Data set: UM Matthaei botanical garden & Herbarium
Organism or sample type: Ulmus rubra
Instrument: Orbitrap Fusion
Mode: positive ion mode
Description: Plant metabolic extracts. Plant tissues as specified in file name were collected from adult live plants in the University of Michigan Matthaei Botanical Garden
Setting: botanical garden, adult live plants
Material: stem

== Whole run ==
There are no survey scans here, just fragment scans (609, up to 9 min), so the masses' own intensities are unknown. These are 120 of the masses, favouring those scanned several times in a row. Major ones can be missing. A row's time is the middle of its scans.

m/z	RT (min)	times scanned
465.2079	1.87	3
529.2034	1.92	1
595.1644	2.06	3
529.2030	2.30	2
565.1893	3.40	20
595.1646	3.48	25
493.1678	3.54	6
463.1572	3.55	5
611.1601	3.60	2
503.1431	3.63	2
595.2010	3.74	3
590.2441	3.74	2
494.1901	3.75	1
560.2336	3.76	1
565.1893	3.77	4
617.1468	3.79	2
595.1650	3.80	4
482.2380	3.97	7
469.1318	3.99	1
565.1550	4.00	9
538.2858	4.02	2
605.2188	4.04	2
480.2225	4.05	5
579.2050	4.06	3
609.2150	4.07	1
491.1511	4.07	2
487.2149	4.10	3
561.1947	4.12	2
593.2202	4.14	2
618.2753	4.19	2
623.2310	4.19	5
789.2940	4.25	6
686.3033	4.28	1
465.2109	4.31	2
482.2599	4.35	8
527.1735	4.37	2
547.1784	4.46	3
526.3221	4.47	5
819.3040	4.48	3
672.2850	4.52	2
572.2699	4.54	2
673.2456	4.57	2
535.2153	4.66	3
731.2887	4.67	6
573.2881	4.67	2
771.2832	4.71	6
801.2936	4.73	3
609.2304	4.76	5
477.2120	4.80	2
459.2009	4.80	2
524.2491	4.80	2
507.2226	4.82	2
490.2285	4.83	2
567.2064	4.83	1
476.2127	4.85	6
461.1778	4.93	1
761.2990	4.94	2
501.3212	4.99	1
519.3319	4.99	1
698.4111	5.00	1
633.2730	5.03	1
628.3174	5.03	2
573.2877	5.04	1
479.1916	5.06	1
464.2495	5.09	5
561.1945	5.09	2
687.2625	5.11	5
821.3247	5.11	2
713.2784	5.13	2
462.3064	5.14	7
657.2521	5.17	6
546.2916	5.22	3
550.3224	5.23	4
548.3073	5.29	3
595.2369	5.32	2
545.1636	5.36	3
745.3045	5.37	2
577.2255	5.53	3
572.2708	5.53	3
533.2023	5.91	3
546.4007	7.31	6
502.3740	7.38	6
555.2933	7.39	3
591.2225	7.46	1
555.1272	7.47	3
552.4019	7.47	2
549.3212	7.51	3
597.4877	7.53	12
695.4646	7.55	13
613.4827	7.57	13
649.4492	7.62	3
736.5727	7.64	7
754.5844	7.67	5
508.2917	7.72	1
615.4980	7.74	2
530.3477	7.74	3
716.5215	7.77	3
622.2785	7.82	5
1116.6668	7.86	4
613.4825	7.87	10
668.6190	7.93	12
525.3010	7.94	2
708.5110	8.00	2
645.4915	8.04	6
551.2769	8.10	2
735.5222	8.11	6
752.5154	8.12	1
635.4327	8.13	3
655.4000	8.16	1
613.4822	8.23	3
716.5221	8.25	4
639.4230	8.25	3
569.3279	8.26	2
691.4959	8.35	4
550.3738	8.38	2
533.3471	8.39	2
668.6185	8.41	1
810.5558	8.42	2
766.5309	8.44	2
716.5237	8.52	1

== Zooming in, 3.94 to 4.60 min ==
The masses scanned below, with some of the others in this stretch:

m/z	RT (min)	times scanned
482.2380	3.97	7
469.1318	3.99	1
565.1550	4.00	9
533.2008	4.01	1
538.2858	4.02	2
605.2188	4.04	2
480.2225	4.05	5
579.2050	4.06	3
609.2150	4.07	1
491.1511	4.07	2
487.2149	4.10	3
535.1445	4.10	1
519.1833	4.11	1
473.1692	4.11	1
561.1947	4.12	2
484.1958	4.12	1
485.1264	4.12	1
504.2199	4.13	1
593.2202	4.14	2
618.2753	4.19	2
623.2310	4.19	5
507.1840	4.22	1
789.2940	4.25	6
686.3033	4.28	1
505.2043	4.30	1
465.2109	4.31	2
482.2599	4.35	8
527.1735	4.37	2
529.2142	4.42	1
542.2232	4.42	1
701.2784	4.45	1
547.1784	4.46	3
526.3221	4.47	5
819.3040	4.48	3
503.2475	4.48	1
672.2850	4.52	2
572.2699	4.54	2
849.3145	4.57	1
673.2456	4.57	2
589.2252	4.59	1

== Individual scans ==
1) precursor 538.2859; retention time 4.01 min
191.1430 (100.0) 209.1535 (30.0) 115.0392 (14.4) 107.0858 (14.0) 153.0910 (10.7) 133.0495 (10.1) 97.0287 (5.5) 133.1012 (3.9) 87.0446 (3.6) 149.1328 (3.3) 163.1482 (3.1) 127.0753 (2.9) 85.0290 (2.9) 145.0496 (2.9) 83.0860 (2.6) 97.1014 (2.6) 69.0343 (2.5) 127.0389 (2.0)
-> Level 2: C24H40O12 | [M+NH4]+ | CC(C=CC1(O)C(C)CC(=O)CC1(C)C)OC1OC(COC2OCC(O)C(O)C2O)C(O)C(O)C1O Isomers are not excluded.
Annotated peaks:
- 97.0287 C5H5O2+
- 107.0858 C8H11+
- 115.0392 C5H7O3+
- 127.0753 C7H11O2+
- 133.0495 C5H9O4+
- 149.1328 C11H17+
- 153.0910 C9H13O2+
- 191.1430 C13H19O+
- 209.1535 C13H21O2+

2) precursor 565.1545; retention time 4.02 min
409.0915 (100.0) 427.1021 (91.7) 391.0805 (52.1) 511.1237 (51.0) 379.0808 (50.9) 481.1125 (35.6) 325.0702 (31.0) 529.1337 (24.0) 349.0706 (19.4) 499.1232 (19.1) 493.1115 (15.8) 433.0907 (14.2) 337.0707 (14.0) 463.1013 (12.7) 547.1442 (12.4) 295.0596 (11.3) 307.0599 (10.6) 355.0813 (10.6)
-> Putatively Isoschaftoside (C26H28O14, [M+H]+): O=c1cc(-c2ccc(O)cc2)oc2c(C3OC(CO)C(O)C(O)C3O)c(O)c(C3OCC(O)C(O)C3O)c(O)c12 The isomer Schaftoside (O=c1cc(-c2ccc(O)cc2)oc2c(C3OCC(O)C(O)C3O)c(O)c(C3OC(CO)C(O)C(O)C3O)c(O)c12) fits about as well.
Annotated peaks:
- 295.0596 C17H11O5+
- 307.0599 C18H11O5+
- 325.0702 C18H13O6+
- 337.0707 C19H13O6+
- 355.0813 C19H15O7+
- 427.1021 C22H19O9+
- 433.0907 C24H17O8+
- 463.1013 C25H19O9+
- 481.1125 C25H21O10+
- 493.1115 C26H21O10+
- 499.1232 C25H23O11+
- 511.1237 C26H23O11+ (loss of 3 H2O)
- 529.1337 C26H25O12+ (loss of 2 H2O)

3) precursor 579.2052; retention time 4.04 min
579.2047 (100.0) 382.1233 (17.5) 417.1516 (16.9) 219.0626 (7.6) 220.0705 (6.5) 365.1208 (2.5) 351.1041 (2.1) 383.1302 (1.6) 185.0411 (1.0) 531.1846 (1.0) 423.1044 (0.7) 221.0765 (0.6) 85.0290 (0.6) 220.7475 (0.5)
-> C26H36NaO13+; most likely C26H36O13 as [M+Na]+. No structure assigned. (p = 0.98).
Annotated peaks:
- 219.0626 C10H12NaO4+
- 220.0705 C10H13NaO4+•
- 351.1041 C15H20NaO8+
- 365.1208 C16H22NaO8+
- 382.1233 C16H23NaO9+•
- 383.1302 C16H24NaO9+
- 417.1516 C20H26NaO8+
- 531.1846 C25H32NaO11+ (loss of CH4O2)
- 579.2047 precursor

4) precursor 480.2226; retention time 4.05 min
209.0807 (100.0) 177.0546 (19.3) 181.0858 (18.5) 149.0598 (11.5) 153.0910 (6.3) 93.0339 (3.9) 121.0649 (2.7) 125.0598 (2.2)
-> C24H34NO9+; most likely C24H30O9 as [M+NH4]+. No structure assigned. (p = 0.96).
Annotated peaks:
- 149.0598 C9H9O2+
- 153.0910 C9H13O2+
- 177.0546 C10H9O3+
- 181.0858 C10H13O3+
- 209.0807 C11H13O4+

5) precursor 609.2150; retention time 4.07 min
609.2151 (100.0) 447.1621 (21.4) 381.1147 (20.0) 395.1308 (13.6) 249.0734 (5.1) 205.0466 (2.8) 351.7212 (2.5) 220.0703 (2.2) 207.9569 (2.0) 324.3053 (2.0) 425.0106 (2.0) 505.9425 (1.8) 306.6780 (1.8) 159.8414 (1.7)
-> C27H38NaO14+; most likely C27H38O14 as [M+Na]+. No structure assigned. (p = 0.96). Class: Lignan glycosides.
Annotated peaks:
- 205.0466 C9H10NaO4+
- 220.0703 C10H13NaO4+•
- 249.0734 C11H14NaO5+
- 381.1147 C16H22NaO9+
- 395.1308 C17H24NaO9+
- 447.1621 C21H28NaO9+
- 609.2151 precursor

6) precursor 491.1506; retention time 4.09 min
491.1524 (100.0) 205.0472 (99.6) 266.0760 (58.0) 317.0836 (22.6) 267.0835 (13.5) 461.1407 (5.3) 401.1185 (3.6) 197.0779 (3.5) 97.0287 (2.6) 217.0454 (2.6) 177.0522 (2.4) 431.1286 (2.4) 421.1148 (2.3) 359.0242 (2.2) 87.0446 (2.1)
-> C22H28NaO11+; most likely C22H28O11 as [M+Na]+. No structure assigned. (p = 0.96).
Annotated peaks:
- 205.0472 C9H10NaO4+
- 266.0760 C11H15NaO6+•
- 267.0835 C11H16NaO6+
- 317.0836 C11H18NaO9+
- 461.1407 C21H26NaO10+ (loss of CH2O)
- 491.1524 precursor
Possible structures for C22H28O11 [M+Na]+ (probability):
- 0.19 COc1cc(C(=O)C(CO)Oc2c(OC)cc(C(O)C(O)CO)cc2OC)cc(OC)c1O (in silico)
- 0.81 not listed

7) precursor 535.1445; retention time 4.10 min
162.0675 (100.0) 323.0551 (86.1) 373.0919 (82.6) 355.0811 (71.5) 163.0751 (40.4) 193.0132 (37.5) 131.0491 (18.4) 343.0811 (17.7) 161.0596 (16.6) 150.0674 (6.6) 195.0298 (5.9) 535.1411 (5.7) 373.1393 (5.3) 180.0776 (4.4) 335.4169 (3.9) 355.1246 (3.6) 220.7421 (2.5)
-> C25H27O13+; most likely C25H26O13 as [M+H]+. No structure assigned. (p = 0.99).
Annotated peaks:
- 131.0491 C9H7O+
- 161.0596 C10H9O2+
- 162.0675 C10H10O2+•
- 163.0751 C10H11O2+
- 193.0132 C9H5O5+
- 195.0298 C9H7O5+
- 323.0551 C18H11O6+
- 343.0811 C18H15O7+
- 355.0811 C19H15O7+
- 373.0919 C19H17O8+
- 535.1411 precursor

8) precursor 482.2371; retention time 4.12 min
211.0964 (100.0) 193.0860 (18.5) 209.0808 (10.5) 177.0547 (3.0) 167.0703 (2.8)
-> C24H36NO9+; most likely C24H32O9 as [M+NH4]+. No structure assigned. (p = 0.99).
Annotated peaks:
- 193.0860 C11H13O3+
- 209.0808 C11H13O4+
- 211.0964 C11H15O4+

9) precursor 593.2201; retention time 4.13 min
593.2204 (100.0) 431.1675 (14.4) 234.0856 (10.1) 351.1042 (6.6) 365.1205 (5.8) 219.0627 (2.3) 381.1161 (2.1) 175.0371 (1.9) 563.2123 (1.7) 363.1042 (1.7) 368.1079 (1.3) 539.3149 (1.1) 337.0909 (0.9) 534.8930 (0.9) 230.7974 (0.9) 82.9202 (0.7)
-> C27H38NaO13+; most likely C27H38O13 as [M+Na]+. No structure assigned. (p = 0.99). Class: Lignan glycosides.
Annotated peaks:
- 175.0371 C8H8NaO3+
- 219.0627 C10H12NaO4+
- 234.0856 C11H15NaO4+•
- 351.1042 C15H20NaO8+
- 363.1042 C16H20NaO8+
- 365.1205 C16H22NaO8+
- 381.1161 C16H22NaO9+
- 431.1675 C21H28NaO8+
- 563.2123 C26H36NaO12+ (loss of CH2O)
- 593.2204 precursor
Possible structures for C27H38O13 [M+Na]+ (probability):
- 0.43 COc1cc(C(O)C(CO)Oc2c(OC)cc(CCCO)cc2OC)ccc1OC1OC(CO)C(O)C(O)C1O
- 0.57 not listed

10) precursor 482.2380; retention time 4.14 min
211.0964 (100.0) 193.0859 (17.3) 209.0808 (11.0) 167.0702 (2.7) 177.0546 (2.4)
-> C24H36NO9+; most likely C24H32O9 as [M+NH4]+. No structure assigned. (p = 0.99).
Annotated peaks:
- 193.0859 C11H13O3+
- 209.0808 C11H13O4+
- 211.0964 C11H15O4+

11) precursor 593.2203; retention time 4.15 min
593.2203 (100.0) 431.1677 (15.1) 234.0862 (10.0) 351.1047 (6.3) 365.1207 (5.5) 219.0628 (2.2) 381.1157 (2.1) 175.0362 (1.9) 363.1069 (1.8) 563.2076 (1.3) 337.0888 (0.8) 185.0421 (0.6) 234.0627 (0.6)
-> C27H38NaO13+; most likely C27H38O13 as [M+Na]+. No structure assigned. (p = 0.99).
Annotated peaks:
- 175.0362 C8H8NaO3+
- 185.0421 C6H10NaO5+
- 219.0628 C10H12NaO4+
- 234.0862 C11H15NaO4+•
- 337.0888 C14H18NaO8+
- 351.1047 C15H20NaO8+
- 365.1207 C16H22NaO8+
- 381.1157 C16H22NaO9+
- 431.1677 C21H28NaO8+
- 563.2076 C26H36NaO12+ (loss of CH2O)
- 593.2203 precursor
Possible structures for C27H38O13 [M+Na]+ (probability):
- 0.43 COc1cc(C(O)C(CO)Oc2c(OC)cc(CCCO)cc2OC)ccc1OC1OC(CO)C(O)C(O)C1O
- 0.57 not listed

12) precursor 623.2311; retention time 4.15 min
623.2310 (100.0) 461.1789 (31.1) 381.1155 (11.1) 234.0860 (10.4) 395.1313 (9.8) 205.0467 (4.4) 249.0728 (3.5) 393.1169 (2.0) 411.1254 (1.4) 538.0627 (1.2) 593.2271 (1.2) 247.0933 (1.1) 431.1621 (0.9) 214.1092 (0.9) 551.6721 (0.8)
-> C28H40NaO14+; most likely C28H40O14 as [M+Na]+. No structure assigned. (p = 0.99).
Annotated peaks:
- 205.0467 C9H10NaO4+
- 234.0860 C11H15NaO4+•
- 249.0728 C11H14NaO5+
- 381.1155 C16H22NaO9+
- 395.1313 C17H24NaO9+
- 411.1254 C17H24NaO10+
- 461.1789 C22H30NaO9+
- 623.2310 precursor
Possible structures for C28H40O14 [M+Na]+ (probability):
- 0.16 COc1cc(CCCO)cc(OC)c1OC(CO)C(O)c1cc(OC)c(OC2OC(CO)C(O)C(O)C2O)c(OC)c1 (in silico)
- 0.84 not listed

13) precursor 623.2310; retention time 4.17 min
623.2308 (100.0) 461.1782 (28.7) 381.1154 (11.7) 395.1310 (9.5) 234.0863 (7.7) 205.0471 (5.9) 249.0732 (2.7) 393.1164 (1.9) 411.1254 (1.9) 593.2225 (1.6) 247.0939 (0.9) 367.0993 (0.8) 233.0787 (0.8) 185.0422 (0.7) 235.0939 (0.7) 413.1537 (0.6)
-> C28H40NaO14+; most likely C28H40O14 as [M+Na]+. No structure assigned. (p = 0.99). Class: Lignan glycosides.
Annotated peaks:
- 205.0471 C9H10NaO4+
- 234.0863 C11H15NaO4+•
- 249.0732 C11H14NaO5+
- 381.1154 C16H22NaO9+
- 395.1310 C17H24NaO9+
- 411.1254 C17H24NaO10+
- 461.1782 C22H30NaO9+
- 593.2225 C27H38NaO13+ (loss of CH2O)
- 623.2308 precursor
Possible structures for C28H40O14 [M+Na]+ (probability):
- 0.16 COc1cc(CCCO)cc(OC)c1OC(CO)C(O)c1cc(OC)c(OC2OC(CO)C(O)C(O)C2O)c(OC)c1 (in silico)
- 0.84 not listed

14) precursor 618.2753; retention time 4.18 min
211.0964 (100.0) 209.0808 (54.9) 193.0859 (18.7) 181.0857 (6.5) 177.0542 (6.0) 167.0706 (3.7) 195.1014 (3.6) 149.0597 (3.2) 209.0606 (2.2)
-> Comes out with scan 12, and together they fit one molecule, C28H40O14, as [M+Na]+ there and [M+NH4]+ here. That would make the ion C28H44NO14+.
Annotated peaks:
- 177.0542 C10H9O3+
- 181.0857 C10H13O3+
- 193.0859 C11H13O3+
- 209.0808 C11H13O4+
- 211.0964 C11H15O4+
Possible structures for C28H40O14 [M+NH4]+ (probability):
- 0.06 COc1cc(C(OC2OC(CO)C(O)C(O)C2O)C(CO)Oc2c(OC)cc(CCCO)cc2OC)cc(OC)c1O (in silico)
- 0.04 COc1cc(CCCO)cc(OC)c1OC(CO)C(O)c1cc(OC)c(OC2OC(CO)C(O)C(O)C2O)c(OC)c1 (in silico)
- 0.03 COc1cc(C(O)C(COC2OC(CO)C(O)C(O)C2O)Oc2c(OC)cc(CCCO)cc2OC)cc(OC)c1O (in silico)
- 0.87 not listed

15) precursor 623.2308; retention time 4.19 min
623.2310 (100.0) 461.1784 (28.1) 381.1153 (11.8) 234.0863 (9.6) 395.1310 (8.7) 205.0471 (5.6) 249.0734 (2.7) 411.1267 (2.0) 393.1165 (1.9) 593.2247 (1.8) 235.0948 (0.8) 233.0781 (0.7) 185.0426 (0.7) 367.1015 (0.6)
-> C28H40NaO14+; most likely C28H40O14 as [M+Na]+. No structure assigned. (p = 0.99).
Annotated peaks:
- 205.0471 C9H10NaO4+
- 234.0863 C11H15NaO4+•
- 249.0734 C11H14NaO5+
- 381.1153 C16H22NaO9+
- 395.1310 C17H24NaO9+
- 411.1267 C17H24NaO10+
- 461.1784 C22H30NaO9+
- 623.2310 precursor
Possible structures for C28H40O14 [M+Na]+ (probability):
- 0.16 COc1cc(CCCO)cc(OC)c1OC(CO)C(O)c1cc(OC)c(OC2OC(CO)C(O)C(O)C2O)c(OC)c1 (in silico)
- 0.84 not listed

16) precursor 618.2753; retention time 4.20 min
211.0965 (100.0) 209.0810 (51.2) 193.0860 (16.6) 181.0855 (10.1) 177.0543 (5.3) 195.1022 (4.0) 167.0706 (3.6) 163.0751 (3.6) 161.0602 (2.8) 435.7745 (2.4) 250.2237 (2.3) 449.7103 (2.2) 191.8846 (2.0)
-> Elutes with scan 12, and the two masses fit one molecule, C28H40O14, as [M+Na]+ there and [M+NH4]+ here. That would make the ion C28H44NO14+.
Annotated peaks:
- 177.0543 C10H9O3+
- 181.0855 C10H13O3+
- 193.0860 C11H13O3+
- 209.0810 C11H13O4+
- 211.0965 C11H15O4+
Possible structures for C28H40O14 [M+NH4]+ (probability):
- 0.06 COc1cc(C(OC2OC(CO)C(O)C(O)C2O)C(CO)Oc2c(OC)cc(CCCO)cc2OC)cc(OC)c1O (in silico)
- 0.04 COc1cc(CCCO)cc(OC)c1OC(CO)C(O)c1cc(OC)c(OC2OC(CO)C(O)C(O)C2O)c(OC)c1 (in silico)
- 0.03 COc1cc(C(O)C(COC2OC(CO)C(O)C(O)C2O)Oc2c(OC)cc(CCCO)cc2OC)cc(OC)c1O (in silico)
- 0.87 not listed

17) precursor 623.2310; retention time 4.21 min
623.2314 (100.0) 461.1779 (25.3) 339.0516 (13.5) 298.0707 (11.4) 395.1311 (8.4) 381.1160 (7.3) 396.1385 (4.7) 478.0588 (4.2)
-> The ion is C28H40NaO14+. (p = 0.91).
Annotated peaks:
- 339.0516 C18H11O7+
- 381.1160 C16H22NaO9+
- 395.1311 C17H24NaO9+
- 396.1385 C17H25NaO9+•
- 461.1779 C22H30NaO9+
- 623.2314 precursor

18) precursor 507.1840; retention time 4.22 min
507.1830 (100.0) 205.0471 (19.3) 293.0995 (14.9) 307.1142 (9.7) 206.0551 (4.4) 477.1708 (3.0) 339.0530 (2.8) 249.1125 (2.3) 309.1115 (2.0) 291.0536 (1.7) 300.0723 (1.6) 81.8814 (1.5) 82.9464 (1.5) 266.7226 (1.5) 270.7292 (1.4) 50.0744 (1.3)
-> C23H32NaO11+; most likely C23H32O11 as [M+Na]+. No structure assigned. (p = 0.92).
Annotated peaks:
- 205.0471 C9H10NaO4+
- 206.0551 C9H11NaO4+•
- 249.1125 C14H17O4+
- 293.0995 C13H18NaO6+
- 307.1142 C14H20NaO6+
- 309.1115 C17H18NaO4+
- 507.1830 precursor

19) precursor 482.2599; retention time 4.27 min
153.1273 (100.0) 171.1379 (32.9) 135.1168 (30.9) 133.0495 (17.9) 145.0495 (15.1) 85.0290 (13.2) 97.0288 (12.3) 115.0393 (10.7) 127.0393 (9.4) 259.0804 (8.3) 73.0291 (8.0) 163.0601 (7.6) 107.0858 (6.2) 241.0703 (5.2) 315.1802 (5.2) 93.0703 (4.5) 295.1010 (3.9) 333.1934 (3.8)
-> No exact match. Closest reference: a known compound, CC(O)C=CC1C(C)CC(OC2OC(COC3OCC(O)(CO)C3O)C(O)C(O)C2O)CC1(C)C ([M+NH4]+ 524.3065), shifted by -42.0470 (-C3H6). Formula C21H36O11, [M+NH4]+. The link is tentative.
Annotated peaks:
- 85.0290 C4H5O2+
- 93.0703 C7H9+
- 97.0288 C5H5O2+
- 107.0858 C8H11+
- 115.0393 C5H7O3+
- 127.0393 C6H7O3+
- 133.0495 C5H9O4+
- 135.1168 C10H15+
- 145.0495 C6H9O4+
- 153.1273 C10H17O+
- 163.0601 C6H11O5+
- 171.1379 C10H19O2+
- 241.0703 C11H13O6+
- 259.0804 C11H15O7+
- 315.1802 C16H27O6+

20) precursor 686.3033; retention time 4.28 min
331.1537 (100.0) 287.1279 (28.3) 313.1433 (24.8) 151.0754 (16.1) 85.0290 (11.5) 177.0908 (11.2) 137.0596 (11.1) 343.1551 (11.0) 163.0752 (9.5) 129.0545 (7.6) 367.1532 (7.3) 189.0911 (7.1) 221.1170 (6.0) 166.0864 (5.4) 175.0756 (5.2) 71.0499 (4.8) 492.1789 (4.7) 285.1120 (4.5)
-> C32H48NO15+; most likely C32H44O15 as [M+NH4]+. No structure assigned. (p = 1.00).
Annotated peaks:
- 71.0499 C4H7O+
- 85.0290 C4H5O2+
- 129.0545 C6H9O3+
- 137.0596 C8H9O2+
- 151.0754 C9H11O2+
- 163.0752 C10H11O2+
- 166.0864 C9H12NO2+
- 175.0756 C11H11O2+
- 177.0908 C11H13O2+
- 189.0911 C12H13O2+
- 221.1170 C13H17O3+
- 285.1120 C17H17O4+
- 287.1279 C17H19O4+
- 313.1433 C19H21O4+
- 331.1537 C19H23O5+
- 343.1551 C20H23O5+
- 367.1532 C22H23O5+
Possible structures for C32H44O15 [M+NH4]+ (probability):
- 0.11 COc1cc(C2Oc3c(OC)cc(CCCO)cc3C2COC2OC(COC3OC(C)C(O)C(O)C3O)C(O)C(O)C2O)ccc1O
- 0.05 COc1cc(C2Oc3c(OC)cc(CCCOC4OC(CO)C(O)C(O)C4O)cc3C2COC2OC(C)C(O)C(O)C2O)ccc1O
- 0.05 COc1cc(C2Oc3c(OC)cc(CCCO)cc3C2COC2OC(CO)C(O)C(O)C2O)ccc1OC1OC(C)C(O)C(O)C1O (in silico)
- 0.79 not listed

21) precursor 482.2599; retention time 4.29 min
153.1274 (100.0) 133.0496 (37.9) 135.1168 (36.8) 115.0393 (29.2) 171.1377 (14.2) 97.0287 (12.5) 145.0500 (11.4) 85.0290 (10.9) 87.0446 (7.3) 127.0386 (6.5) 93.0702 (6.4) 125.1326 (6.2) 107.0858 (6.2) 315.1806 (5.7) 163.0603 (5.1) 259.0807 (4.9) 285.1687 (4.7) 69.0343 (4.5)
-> C21H40NO11+; most likely C21H36O11 as [M+NH4]+. No structure assigned. (p = 0.95).
Annotated peaks:
- 69.0343 C4H5O+
- 85.0290 C4H5O2+
- 87.0446 C4H7O2+
- 93.0702 C7H9+
- 97.0287 C5H5O2+
- 107.0858 C8H11+
- 115.0393 C5H7O3+
- 125.1326 C9H17+
- 127.0386 C6H7O3+
- 133.0496 C5H9O4+
- 135.1168 C10H15+
- 145.0500 C6H9O4+
- 153.1274 C10H17O+
- 163.0603 C6H11O5+
- 171.1377 C10H19O2+
- 259.0807 C11H15O7+
- 285.1687 C15H25O5+
- 315.1806 C16H27O6+
Possible structures for C21H36O11 [M+NH4]+ (probability):
- 0.13 C=CC1(C)CCC(C(C)(C)OC2OC(COC3OCC(O)(CO)C3O)C(O)C(O)C2O)O1
- 0.04 CC1(C)C2CCC(O)(COC3OC(COC4OCC(O)(CO)C4O)C(O)C(O)C3O)C1C2
- 0.04 CC1(C)OC2(C)CCC1CC2OC1OC(COC2OCC(O)(CO)C2O)C(O)C(O)C1O
- 0.04 Linalool oxide D 3-[apiosyl-(1->6)-glucoside], C=CC1(C)CCC(OC2OC(COC3OCC(O)(CO)C3O)C(O)C(O)C2O)C(C)(C)O1
- 0.75 not listed

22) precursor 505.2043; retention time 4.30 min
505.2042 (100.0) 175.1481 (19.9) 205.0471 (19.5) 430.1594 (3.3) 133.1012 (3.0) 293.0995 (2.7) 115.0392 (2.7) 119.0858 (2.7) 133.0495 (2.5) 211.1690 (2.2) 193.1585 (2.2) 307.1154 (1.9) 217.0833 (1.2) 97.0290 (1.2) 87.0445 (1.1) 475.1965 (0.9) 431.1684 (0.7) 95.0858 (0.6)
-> C24H34NaO10+; most likely C24H34O10 as [M+Na]+. No structure assigned. (p = 0.99).
Annotated peaks:
- 87.0445 C4H7O2+
- 97.0290 C5H5O2+
- 115.0392 C5H7O3+
- 119.0858 C9H11+
- 133.0495 C5H9O4+
- 133.1012 C10H13+
- 175.1481 C13H19+
- 193.1585 C13H21O+
- 205.0471 C9H10NaO4+
- 211.1690 C13H23O2+
- 217.0833 C11H14NaO3+
- 293.0995 C13H18NaO6+
- 307.1154 C14H20NaO6+
- 430.1594 C21H27NaO8+•
- 475.1965 C23H32NaO9+ (loss of CH2O)
- 505.2042 precursor
Possible structures for C24H34O10 [M+Na]+ (probability):
- 0.07 COc1cc(C(O)C(CO)Oc2c(OC)cc(CCCO)cc2OC)ccc1OC(CO)CO
- 0.03 COc1cc(CCCO)cc(OC(CO)C(O)c2cc(OC)c(OC(CO)CO)c(OC)c2)c1
- 0.90 not listed

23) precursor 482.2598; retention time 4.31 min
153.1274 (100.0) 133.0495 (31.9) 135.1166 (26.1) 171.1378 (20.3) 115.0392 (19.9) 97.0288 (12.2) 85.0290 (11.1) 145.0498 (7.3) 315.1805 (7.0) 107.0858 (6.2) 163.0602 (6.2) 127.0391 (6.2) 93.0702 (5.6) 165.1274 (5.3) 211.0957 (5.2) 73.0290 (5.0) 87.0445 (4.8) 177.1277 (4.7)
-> C21H40NO11+; most likely C21H36O11 as [M+NH4]+. No structure assigned. (p = 0.97).
Annotated peaks:
- 73.0290 C3H5O2+
- 85.0290 C4H5O2+
- 87.0445 C4H7O2+
- 93.0702 C7H9+
- 97.0288 C5H5O2+
- 107.0858 C8H11+
- 115.0392 C5H7O3+
- 127.0391 C6H7O3+
- 133.0495 C5H9O4+
- 135.1166 C10H15+
- 145.0498 C6H9O4+
- 153.1274 C10H17O+
- 163.0602 C6H11O5+
- 165.1274 C11H17O+
- 171.1378 C10H19O2+
- 177.1277 C12H17O+
- 211.0957 C11H15O4+
- 315.1805 C16H27O6+

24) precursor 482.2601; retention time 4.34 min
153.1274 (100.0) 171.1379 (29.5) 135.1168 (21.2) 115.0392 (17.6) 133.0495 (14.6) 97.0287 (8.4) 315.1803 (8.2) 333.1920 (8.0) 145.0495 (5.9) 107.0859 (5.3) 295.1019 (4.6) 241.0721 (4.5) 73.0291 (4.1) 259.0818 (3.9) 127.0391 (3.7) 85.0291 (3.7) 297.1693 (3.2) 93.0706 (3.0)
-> C21H40NO11+; most likely C21H36O11 as [M+NH4]+. No structure assigned. (p = 0.95).
Annotated peaks:
- 73.0291 C3H5O2+
- 97.0287 C5H5O2+
- 107.0859 C8H11+
- 115.0392 C5H7O3+
- 133.0495 C5H9O4+
- 135.1168 C10H15+
- 145.0495 C6H9O4+
- 153.1274 C10H17O+
- 171.1379 C10H19O2+
- 241.0721 C11H13O6+
- 295.1019 C11H19O9+
- 315.1803 C16H27O6+
- 333.1920 C16H29O7+

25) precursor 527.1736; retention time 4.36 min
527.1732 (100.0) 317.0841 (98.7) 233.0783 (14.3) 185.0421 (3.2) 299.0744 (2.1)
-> C22H32NaO13+; most likely C22H32O13 as [M+Na]+. No structure assigned. (p = 0.97).
Annotated peaks:
- 233.0783 C11H14NaO4+
- 317.0841 C11H18NaO9+
- 527.1732 precursor
Possible structures for C22H32O13 [M+Na]+ (probability):
- 0.15 CCC(=O)c1cc(OC)c(OC2OC(COC3OCC(O)(CO)C3O)C(O)C(O)C2O)c(OC)c1 (in silico)
- 0.04 COc1cc(C=CCO)cc(OC)c1OC1OC(COC2OCC(O)(CO)C2O)C(O)C(O)C1O
- 0.03 CCC(=O)c1cc(OC)c(OC2OC(COC3(O)COCC3(O)CO)C(O)C(O)C2O)c(OC)c1 (in silico)
- 0.78 not listed

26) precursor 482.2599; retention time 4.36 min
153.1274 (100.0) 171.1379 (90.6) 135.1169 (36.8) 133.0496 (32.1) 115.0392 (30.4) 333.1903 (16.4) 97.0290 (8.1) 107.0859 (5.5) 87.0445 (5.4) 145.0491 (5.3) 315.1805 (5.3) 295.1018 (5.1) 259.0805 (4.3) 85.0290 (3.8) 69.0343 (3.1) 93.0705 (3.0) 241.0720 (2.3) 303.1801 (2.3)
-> C21H40NO11+; most likely C21H36O11 as [M+NH4]+. No structure assigned. (p = 0.94).
Annotated peaks:
- 87.0445 C4H7O2+
- 97.0290 C5H5O2+
- 107.0859 C8H11+
- 115.0392 C5H7O3+
- 133.0496 C5H9O4+
- 135.1169 C10H15+
- 145.0491 C6H9O4+
- 153.1274 C10H17O+
- 171.1379 C10H19O2+
- 259.0805 C11H15O7+
- 295.1018 C11H19O9+
- 315.1805 C16H27O6+
- 333.1903 C16H29O7+

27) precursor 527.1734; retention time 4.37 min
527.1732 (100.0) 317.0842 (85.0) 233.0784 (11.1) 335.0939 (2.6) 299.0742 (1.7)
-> C22H32NaO13+; most likely C22H32O13 as [M+Na]+. No structure assigned. (p = 0.97).
Annotated peaks:
- 233.0784 C11H14NaO4+
- 317.0842 C11H18NaO9+
- 527.1732 precursor
Possible structures for C22H32O13 [M+Na]+ (probability):
- 0.15 CCC(=O)c1cc(OC)c(OC2OC(COC3OCC(O)(CO)C3O)C(O)C(O)C2O)c(OC)c1 (in silico)
- 0.04 COc1cc(C=CCO)cc(OC)c1OC1OC(COC2OCC(O)(CO)C2O)C(O)C(O)C1O
- 0.03 CCC(=O)c1cc(OC)c(OC2OC(COC3(O)COCC3(O)CO)C(O)C(O)C2O)c(OC)c1 (in silico)
- 0.78 not listed

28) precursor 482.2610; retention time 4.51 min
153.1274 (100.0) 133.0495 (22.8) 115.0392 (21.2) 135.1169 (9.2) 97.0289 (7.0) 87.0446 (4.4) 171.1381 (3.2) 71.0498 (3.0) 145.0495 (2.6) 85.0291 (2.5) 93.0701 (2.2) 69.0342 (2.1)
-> C21H40NO11+; most likely C21H36O11 as [M+NH4]+. No structure assigned. (p = 0.98).
Annotated peaks:
- 87.0446 C4H7O2+
- 97.0289 C5H5O2+
- 115.0392 C5H7O3+
- 133.0495 C5H9O4+
- 135.1169 C10H15+
- 153.1274 C10H17O+
Possible structures for C21H36O11 [M+NH4]+ (probability):
- 0.13 C=CC1(C)CCC(C(C)(C)OC2OC(COC3OCC(O)(CO)C3O)C(O)C(O)C2O)O1
- 0.04 CC1(C)C2CCC(O)(COC3OC(COC4OCC(O)(CO)C4O)C(O)C(O)C3O)C1C2
- 0.04 CC1(C)OC2(C)CCC1CC2OC1OC(COC2OCC(O)(CO)C2O)C(O)C(O)C1O
- 0.04 Linalool oxide D 3-[apiosyl-(1->6)-glucoside], C=CC1(C)CCC(OC2OC(COC3OCC(O)(CO)C3O)C(O)C(O)C2O)C(C)(C)O1
- 0.75 not listed

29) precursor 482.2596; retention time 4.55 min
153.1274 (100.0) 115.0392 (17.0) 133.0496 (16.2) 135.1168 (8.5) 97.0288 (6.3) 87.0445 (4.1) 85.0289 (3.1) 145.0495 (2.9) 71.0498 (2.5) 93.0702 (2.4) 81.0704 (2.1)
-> C21H40NO11+; most likely C21H36O11 as [M+NH4]+. No structure assigned. (p = 0.98).
Annotated peaks:
- 87.0445 C4H7O2+
- 97.0288 C5H5O2+
- 115.0392 C5H7O3+
- 133.0496 C5H9O4+
- 135.1168 C10H15+
- 153.1274 C10H17O+
Possible structures for C21H36O11 [M+NH4]+ (probability):
- 0.13 C=CC1(C)CCC(C(C)(C)OC2OC(COC3OCC(O)(CO)C3O)C(O)C(O)C2O)O1
- 0.04 CC1(C)C2CCC(O)(COC3OC(COC4OCC(O)(CO)C4O)C(O)C(O)C3O)C1C2
- 0.04 CC1(C)OC2(C)CCC1CC2OC1OC(COC2OCC(O)(CO)C2O)C(O)C(O)C1O
- 0.04 Linalool oxide D 3-[apiosyl-(1->6)-glucoside], C=CC1(C)CCC(OC2OC(COC3OCC(O)(CO)C3O)C(O)C(O)C2O)C(C)(C)O1
- 0.75 not listed

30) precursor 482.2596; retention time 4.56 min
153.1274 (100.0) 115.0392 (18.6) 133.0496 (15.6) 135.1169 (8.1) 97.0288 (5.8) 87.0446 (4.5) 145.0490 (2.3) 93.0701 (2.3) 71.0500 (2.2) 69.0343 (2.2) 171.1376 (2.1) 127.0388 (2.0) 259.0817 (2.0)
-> C21H40NO11+; most likely C21H36O11 as [M+NH4]+. No structure assigned. (p = 0.98).
Annotated peaks:
- 87.0446 C4H7O2+
- 97.0288 C5H5O2+
- 115.0392 C5H7O3+
- 133.0496 C5H9O4+
- 135.1169 C10H15+
- 153.1274 C10H17O+
Possible structures for C21H36O11 [M+NH4]+ (probability):
- 0.13 C=CC1(C)CCC(C(C)(C)OC2OC(COC3OCC(O)(CO)C3O)C(O)C(O)C2O)O1
- 0.04 CC1(C)C2CCC(O)(COC3OC(COC4OCC(O)(CO)C4O)C(O)C(O)C3O)C1C2
- 0.04 CC1(C)OC2(C)CCC1CC2OC1OC(COC2OCC(O)(CO)C2O)C(O)C(O)C1O
- 0.04 Linalool oxide D 3-[apiosyl-(1->6)-glucoside], C=CC1(C)CCC(OC2OC(COC3OCC(O)(CO)C3O)C(O)C(O)C2O)C(C)(C)O1
- 0.75 not listed

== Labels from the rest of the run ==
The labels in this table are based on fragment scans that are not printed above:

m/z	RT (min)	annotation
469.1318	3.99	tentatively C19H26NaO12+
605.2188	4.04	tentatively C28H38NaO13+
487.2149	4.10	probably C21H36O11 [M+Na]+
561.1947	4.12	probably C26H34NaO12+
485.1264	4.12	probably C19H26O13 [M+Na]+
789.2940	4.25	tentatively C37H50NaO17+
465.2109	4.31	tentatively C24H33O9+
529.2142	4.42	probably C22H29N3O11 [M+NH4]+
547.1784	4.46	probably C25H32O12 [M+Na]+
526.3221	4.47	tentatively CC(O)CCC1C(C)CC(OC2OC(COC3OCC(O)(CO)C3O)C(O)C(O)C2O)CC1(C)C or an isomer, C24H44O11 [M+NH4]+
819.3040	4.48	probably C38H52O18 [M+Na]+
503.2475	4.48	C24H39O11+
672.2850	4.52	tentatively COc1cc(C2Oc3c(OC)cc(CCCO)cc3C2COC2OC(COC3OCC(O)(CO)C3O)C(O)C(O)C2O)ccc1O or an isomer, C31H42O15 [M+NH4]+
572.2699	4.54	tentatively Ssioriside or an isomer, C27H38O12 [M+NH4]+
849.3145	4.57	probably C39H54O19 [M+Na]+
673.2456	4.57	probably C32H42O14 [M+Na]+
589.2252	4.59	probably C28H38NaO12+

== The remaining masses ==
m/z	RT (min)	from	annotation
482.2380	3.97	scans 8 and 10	probably C24H32O9 [M+NH4]+
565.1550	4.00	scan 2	putatively Isoschaftoside or an isomer, C26H28O14 [M+H]+
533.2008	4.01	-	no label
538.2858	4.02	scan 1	putatively CC(C=CC1(O)C(C)CC(=O)CC1(C)C)OC1OC(COC2OCC(O)C(O)C2O)C(O)C(O)C1O or an isomer, C24H40O12 [M+NH4]+
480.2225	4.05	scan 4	probably C24H30O9 [M+NH4]+
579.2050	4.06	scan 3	probably C26H36O13 [M+Na]+
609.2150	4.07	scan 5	probably C27H38O14 [M+Na]+
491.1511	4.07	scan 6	probably C22H28O11 [M+Na]+
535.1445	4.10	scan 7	probably C25H26O13 [M+H]+
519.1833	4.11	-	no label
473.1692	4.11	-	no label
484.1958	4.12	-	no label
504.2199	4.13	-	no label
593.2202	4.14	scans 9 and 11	probably C27H38O13 [M+Na]+
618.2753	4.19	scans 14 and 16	probably C28H40O14 [M+NH4]+
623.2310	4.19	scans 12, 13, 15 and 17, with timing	probably [M+Na]+ of the molecule that gives 618.2753 (C28H40O14)
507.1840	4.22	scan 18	probably C23H32O11 [M+Na]+
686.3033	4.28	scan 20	probably C32H44O15 [M+NH4]+
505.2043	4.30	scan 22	probably C24H34O10 [M+Na]+
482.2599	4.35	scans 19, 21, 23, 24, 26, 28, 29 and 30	probably C21H36O11 [M+NH4]+
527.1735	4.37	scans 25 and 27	probably C22H32O13 [M+Na]+
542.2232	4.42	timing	probably [M+NH4]+ of the molecule that gives 547.1784 (C25H32O12)
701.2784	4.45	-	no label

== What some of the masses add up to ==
- At 4.19 min, 2 masses probably come from one molecule, C28H40O14: 618.2753 [M+NH4]+ and 623.2310 [M+Na]+.
- At 4.46 min, 2 masses probably come from one molecule, C25H32O12: 547.1784 [M+Na]+ and 542.2232 [M+NH4]+.